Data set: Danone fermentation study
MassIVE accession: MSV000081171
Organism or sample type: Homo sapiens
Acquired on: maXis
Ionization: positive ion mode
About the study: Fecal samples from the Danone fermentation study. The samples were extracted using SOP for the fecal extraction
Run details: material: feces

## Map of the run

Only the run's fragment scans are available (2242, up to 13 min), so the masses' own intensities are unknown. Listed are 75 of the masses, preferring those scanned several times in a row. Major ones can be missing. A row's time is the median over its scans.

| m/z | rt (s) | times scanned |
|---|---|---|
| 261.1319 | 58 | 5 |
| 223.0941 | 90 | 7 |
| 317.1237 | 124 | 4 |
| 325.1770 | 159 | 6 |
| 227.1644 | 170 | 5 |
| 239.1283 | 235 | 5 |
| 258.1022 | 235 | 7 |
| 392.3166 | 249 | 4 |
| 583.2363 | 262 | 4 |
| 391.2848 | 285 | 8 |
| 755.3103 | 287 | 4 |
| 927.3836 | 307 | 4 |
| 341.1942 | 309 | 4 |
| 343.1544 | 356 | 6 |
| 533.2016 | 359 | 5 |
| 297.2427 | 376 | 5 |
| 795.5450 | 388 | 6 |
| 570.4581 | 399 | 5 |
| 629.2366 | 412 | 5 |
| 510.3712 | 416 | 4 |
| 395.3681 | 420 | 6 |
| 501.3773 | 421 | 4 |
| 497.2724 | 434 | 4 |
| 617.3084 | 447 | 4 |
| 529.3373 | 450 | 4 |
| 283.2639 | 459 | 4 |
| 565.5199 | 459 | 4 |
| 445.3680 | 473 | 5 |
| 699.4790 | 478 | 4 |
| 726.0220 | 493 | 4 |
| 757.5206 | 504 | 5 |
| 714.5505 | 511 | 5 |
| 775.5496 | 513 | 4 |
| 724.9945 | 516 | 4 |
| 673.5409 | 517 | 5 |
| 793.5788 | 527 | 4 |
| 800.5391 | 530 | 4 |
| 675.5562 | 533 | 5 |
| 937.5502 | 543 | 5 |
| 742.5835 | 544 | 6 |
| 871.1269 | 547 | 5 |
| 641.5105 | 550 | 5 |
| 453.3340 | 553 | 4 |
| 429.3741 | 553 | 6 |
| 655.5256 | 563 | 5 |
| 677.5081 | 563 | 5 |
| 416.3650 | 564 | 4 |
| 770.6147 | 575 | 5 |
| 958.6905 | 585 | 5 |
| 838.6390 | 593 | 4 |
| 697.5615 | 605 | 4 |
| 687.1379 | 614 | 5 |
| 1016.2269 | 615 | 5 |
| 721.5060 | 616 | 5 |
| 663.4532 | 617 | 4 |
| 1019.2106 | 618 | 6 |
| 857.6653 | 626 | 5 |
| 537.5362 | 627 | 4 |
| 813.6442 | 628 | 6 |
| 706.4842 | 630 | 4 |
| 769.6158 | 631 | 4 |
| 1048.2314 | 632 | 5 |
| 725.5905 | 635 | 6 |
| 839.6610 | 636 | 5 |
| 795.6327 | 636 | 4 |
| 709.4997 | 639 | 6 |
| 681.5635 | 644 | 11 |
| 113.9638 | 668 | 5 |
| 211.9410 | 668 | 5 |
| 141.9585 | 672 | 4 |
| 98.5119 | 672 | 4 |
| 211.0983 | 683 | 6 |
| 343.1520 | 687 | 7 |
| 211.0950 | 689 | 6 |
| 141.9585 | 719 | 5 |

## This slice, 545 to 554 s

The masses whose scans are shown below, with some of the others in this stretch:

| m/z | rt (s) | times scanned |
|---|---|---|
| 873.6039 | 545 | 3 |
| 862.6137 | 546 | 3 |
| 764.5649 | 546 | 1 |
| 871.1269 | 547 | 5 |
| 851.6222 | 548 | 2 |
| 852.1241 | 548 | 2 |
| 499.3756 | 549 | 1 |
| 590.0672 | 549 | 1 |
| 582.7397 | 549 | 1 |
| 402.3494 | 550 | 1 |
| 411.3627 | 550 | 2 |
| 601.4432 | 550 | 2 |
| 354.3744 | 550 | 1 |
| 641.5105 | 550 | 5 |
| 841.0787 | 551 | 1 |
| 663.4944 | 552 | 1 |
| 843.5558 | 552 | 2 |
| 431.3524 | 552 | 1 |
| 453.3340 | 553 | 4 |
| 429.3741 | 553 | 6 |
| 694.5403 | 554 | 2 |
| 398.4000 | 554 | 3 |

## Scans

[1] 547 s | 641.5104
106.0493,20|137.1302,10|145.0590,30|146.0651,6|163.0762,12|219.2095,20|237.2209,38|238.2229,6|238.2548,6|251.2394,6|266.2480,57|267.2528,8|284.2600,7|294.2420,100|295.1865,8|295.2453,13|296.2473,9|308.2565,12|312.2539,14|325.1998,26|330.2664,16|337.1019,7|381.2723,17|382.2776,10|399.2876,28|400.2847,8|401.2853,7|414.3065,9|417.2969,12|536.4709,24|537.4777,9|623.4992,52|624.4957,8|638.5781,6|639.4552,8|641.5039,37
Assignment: Likely formula C36H68N2O7 ([M+H]+, ion C36H69N2O7+). Confidence 0.97.
Chance of each structure for C36H68N2O7 [M+H]+: Topostin D (D640), CCCCCCCCCCCCCC(CC(=O)NCC(=O)NC(CO)C(=O)O)OC(=O)CCCCCCCCCCCC(C)C, p=0.14; CC(C)CCCCCCCCCCCC(=O)OC(CCCCCCCCCCC(C)C)CC(=O)NCC(=O)NC(CO)C(=O)O, p=0.14; NAGlySer 15:0/16:0, CCCCCCCCCCCCCCC(=O)OC(CCCCCCCC)CCCCCCC(=O)NCC(=O)NC(CO)C(=O)O, p=0.04; not listed, p=0.68
Peak assignments: 106.0493 C3H8NO3+; 163.0762 C10H11O2+; 237.2209 C16H29O+; 266.2480 C17H32NO+; 284.2600 C17H34NO2+; 294.2420 C18H32NO2+; 295.1865 C12H27N2O6+; 312.2539 C18H34NO3+; 325.1998 C18H29O5+; 330.2664 C21H34N2O+•; 399.2876 C21H39N2O5+; 417.2969 C21H41N2O6+; 623.4992 C36H67N2O6+ (loss of H2O); 641.5039 precursor

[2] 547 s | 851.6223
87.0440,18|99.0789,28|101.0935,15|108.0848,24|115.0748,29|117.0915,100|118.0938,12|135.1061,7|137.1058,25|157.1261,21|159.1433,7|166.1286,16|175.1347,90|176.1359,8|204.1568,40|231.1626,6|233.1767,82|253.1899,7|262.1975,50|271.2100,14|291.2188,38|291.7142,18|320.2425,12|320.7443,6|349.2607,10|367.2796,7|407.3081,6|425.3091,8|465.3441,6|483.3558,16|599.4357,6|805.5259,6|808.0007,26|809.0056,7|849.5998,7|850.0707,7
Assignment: By mass alone: 117.0915 C6H13O2+, 87.0440 C4H7O2+.

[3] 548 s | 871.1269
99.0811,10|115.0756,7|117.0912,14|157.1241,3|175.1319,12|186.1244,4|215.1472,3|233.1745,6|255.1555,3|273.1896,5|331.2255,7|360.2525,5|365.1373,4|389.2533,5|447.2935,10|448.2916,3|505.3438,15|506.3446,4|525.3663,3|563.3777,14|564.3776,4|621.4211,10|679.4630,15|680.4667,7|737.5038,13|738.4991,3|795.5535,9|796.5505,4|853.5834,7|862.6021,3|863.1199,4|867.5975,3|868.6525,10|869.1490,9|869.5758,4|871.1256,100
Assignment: By mass alone: 117.0912 C6H13O2+, 115.0756 C6H11O2+, 99.0811 C6H11O+.

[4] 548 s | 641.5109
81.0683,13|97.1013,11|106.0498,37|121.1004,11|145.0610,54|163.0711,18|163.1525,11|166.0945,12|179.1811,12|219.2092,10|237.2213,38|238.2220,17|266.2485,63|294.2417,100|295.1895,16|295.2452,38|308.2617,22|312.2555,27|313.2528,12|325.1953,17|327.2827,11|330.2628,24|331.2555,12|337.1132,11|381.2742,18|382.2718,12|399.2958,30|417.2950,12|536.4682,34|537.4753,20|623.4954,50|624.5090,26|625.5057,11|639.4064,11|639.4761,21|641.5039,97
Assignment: By mass alone: 145.0610 C5H9N2O3+, 121.1004 C9H13+, 106.0498 C3H8NO3+, 97.1013 C7H13+.

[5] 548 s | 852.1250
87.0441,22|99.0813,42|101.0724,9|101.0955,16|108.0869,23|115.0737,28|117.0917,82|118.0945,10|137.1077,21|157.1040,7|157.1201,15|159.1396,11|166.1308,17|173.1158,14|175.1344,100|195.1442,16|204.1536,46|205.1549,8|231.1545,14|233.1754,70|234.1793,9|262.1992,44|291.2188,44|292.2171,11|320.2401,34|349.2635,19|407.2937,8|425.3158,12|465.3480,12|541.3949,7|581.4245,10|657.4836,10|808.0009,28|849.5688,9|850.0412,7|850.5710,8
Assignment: By mass alone: 137.1077 C8H13N2+, 117.0917 C6H13O2+, 99.0813 C6H11O+, 87.0441 C4H7O2+.

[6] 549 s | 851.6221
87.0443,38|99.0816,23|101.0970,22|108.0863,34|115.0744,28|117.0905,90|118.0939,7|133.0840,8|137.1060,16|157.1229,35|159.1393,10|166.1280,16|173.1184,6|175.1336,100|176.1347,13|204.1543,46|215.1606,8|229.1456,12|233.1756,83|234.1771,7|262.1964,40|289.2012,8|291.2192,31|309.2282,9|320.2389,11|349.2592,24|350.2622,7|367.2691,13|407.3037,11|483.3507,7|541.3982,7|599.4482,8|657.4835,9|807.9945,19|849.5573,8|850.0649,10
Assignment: By mass alone: 157.1229 C9H17O2+, 101.0970 C6H13O+, 87.0443 C4H7O2+.

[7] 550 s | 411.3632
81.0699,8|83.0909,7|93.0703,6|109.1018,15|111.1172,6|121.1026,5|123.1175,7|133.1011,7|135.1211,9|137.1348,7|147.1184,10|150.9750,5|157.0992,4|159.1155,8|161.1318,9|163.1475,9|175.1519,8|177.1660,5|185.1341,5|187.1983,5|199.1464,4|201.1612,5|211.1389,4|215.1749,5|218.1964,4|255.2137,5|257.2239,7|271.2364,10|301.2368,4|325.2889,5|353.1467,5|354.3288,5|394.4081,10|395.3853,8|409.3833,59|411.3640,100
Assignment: Ion formula probably C29H47O+.

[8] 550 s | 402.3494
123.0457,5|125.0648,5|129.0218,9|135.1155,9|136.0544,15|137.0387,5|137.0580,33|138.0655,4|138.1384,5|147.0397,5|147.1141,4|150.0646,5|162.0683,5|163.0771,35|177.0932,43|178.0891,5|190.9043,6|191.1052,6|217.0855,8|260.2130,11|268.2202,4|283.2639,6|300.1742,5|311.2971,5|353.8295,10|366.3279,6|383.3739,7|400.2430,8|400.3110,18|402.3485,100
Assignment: Losses from the precursor: 2 H2O to 366.3279. By mass alone: 138.0655 C6H8N3O+.

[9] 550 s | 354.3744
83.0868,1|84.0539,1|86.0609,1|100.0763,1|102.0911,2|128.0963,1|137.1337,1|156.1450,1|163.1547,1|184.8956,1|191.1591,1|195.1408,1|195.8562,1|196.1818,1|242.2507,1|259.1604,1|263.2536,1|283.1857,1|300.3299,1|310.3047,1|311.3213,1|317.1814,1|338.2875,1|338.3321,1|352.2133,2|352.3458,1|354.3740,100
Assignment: Ion formula probably C23H48NO+. This scan alone may not settle the call.

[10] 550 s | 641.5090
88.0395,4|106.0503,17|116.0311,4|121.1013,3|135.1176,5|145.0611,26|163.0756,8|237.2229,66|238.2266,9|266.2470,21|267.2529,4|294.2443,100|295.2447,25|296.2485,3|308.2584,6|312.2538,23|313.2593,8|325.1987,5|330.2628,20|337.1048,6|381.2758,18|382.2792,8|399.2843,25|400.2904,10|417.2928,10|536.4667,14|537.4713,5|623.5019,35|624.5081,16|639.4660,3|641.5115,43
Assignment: Likely formula C36H68N2O7 ([M+H]+, ion C36H69N2O7+). Confidence 1.00. Class: Carboxylic acids and derivatives.
Chance of each structure for C36H68N2O7 [M+H]+: Topostin D (D640), CCCCCCCCCCCCCC(CC(=O)NCC(=O)NC(CO)C(=O)O)OC(=O)CCCCCCCCCCCC(C)C, p=0.14; CC(C)CCCCCCCCCCCC(=O)OC(CCCCCCCCCCC(C)C)CC(=O)NCC(=O)NC(CO)C(=O)O, p=0.14; NAGlySer 15:0/16:0, CCCCCCCCCCCCCCC(=O)OC(CCCCCCCC)CCCCCCC(=O)NCC(=O)NC(CO)C(=O)O, p=0.04; not listed, p=0.68
Peak assignments: 106.0503 C3H8NO3+; 135.1176 C10H15+; 145.0611 C5H9N2O3+; 163.0756 C10H11O2+; 266.2470 C17H32NO+; 294.2443 C18H32NO2+; 308.2584 C19H34NO2+; 312.2538 C18H34NO3+; 325.1987 C13H29N2O7+; 330.2628 C18H36NO4+; 381.2758 C21H37N2O4+; 399.2843 C21H39N2O5+; 536.4667 C33H62NO4+; 623.5019 C36H67N2O6+ (loss of H2O); 641.5115 precursor

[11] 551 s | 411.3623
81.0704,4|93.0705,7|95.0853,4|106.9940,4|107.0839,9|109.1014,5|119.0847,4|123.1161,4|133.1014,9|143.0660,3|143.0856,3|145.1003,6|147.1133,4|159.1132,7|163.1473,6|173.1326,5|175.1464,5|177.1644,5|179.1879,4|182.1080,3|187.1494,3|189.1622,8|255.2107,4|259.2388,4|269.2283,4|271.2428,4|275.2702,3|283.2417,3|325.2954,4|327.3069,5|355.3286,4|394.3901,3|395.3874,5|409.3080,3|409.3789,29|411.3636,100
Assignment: Ion formula probably C29H47O+.

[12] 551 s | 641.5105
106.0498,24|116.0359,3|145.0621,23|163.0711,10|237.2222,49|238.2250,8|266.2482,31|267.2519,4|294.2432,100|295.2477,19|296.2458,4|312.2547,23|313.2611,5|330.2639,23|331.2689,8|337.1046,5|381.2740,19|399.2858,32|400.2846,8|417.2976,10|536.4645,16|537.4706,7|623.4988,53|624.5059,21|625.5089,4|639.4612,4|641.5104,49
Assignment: Likely formula C36H68N2O7 ([M+H]+, ion C36H69N2O7+). Confidence 1.00. Class: Carboxylic acids and derivatives.
Chance of each structure for C36H68N2O7 [M+H]+: Topostin D (D640), CCCCCCCCCCCCCC(CC(=O)NCC(=O)NC(CO)C(=O)O)OC(=O)CCCCCCCCCCCC(C)C, p=0.14; CC(C)CCCCCCCCCCCC(=O)OC(CCCCCCCCCCC(C)C)CC(=O)NCC(=O)NC(CO)C(=O)O, p=0.14; NAGlySer 15:0/16:0, CCCCCCCCCCCCCCC(=O)OC(CCCCCCCC)CCCCCCC(=O)NCC(=O)NC(CO)C(=O)O, p=0.04; not listed, p=0.68
Peak assignments: 106.0498 C3H8NO3+; 163.0711 C5H11N2O4+; 237.2222 C16H29O+; 266.2482 C17H32NO+; 294.2432 C18H32NO2+; 312.2547 C18H34NO3+; 330.2639 C18H36NO4+; 381.2740 C21H37N2O4+; 399.2858 C21H39N2O5+; 417.2976 C21H41N2O6+; 623.4988 C36H67N2O6+ (loss of H2O); 624.5059 C36H68N2O6+•; 641.5104 precursor

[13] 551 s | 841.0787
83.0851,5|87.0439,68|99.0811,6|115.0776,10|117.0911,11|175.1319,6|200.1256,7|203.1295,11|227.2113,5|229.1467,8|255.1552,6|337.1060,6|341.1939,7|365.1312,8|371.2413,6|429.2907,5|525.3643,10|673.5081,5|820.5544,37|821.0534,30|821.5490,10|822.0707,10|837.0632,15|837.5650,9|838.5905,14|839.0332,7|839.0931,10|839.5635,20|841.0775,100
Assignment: By mass alone: 99.0811 C6H11O+, 87.0439 C4H7O2+, 83.0851 C6H11+.

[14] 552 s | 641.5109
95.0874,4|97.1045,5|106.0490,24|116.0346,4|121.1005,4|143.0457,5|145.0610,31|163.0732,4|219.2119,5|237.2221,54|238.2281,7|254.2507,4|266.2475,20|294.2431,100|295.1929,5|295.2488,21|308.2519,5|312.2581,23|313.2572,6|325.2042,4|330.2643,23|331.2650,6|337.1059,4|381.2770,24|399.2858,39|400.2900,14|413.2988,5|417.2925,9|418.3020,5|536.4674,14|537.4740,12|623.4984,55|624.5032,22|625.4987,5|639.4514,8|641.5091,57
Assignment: Likely formula C36H68N2O7 ([M+H]+, ion C36H69N2O7+). Confidence 0.99. Class: Carboxylic acids and derivatives.
Chance of each structure for C36H68N2O7 [M+H]+: Topostin D (D640), CCCCCCCCCCCCCC(CC(=O)NCC(=O)NC(CO)C(=O)O)OC(=O)CCCCCCCCCCCC(C)C, p=0.14; CC(C)CCCCCCCCCCCC(=O)OC(CCCCCCCCCCC(C)C)CC(=O)NCC(=O)NC(CO)C(=O)O, p=0.14; NAGlySer 15:0/16:0, CCCCCCCCCCCCCCC(=O)OC(CCCCCCCC)CCCCCCC(=O)NCC(=O)NC(CO)C(=O)O, p=0.04; not listed, p=0.68
Peak assignments: 121.1005 C9H13+; 143.0457 C5H7N2O3+; 145.0610 C5H9N2O3+; 219.2119 C16H27+; 237.2221 C16H29O+; 266.2475 C17H32NO+; 294.2431 C18H32NO2+; 330.2643 C18H36NO4+; 381.2770 C21H37N2O4+; 399.2858 C21H39N2O5+; 536.4674 C33H62NO4+; 623.4984 C36H67N2O6+ (loss of H2O); 641.5091 precursor

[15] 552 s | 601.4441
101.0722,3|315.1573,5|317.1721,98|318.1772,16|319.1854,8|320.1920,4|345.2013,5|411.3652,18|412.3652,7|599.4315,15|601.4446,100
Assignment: Ion formula probably C37H61O6+. This scan alone may not settle the call.

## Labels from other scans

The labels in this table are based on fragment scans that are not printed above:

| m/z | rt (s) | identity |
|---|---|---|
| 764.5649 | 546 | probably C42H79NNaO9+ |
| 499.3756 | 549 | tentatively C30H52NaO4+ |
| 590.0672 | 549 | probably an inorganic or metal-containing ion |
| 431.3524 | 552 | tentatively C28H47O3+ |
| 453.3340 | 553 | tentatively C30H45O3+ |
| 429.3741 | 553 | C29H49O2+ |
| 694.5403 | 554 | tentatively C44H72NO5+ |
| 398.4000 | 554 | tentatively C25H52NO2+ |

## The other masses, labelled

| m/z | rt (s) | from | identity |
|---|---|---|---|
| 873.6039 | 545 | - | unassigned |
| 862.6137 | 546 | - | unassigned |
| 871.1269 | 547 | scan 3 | unassigned |
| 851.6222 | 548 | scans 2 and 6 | unassigned |
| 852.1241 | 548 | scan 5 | unassigned |
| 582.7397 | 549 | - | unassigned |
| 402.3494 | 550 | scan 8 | unassigned |
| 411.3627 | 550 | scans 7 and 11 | tentatively C29H47O+ |
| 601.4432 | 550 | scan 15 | tentatively C37H61O6+ |
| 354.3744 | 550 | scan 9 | tentatively C23H48NO+ |
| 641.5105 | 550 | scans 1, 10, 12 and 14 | probably C36H68N2O7 [M+H]+ |
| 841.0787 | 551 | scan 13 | unassigned |
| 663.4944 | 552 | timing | probably [M+Na]+ of the molecule that gives 641.5105 (C36H68N2O7) |
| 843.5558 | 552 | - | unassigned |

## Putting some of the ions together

- At 550 s, 2 masses probably come from one molecule, C36H68N2O7: 641.5105 [M+H]+ and 663.4944 [M+Na]+.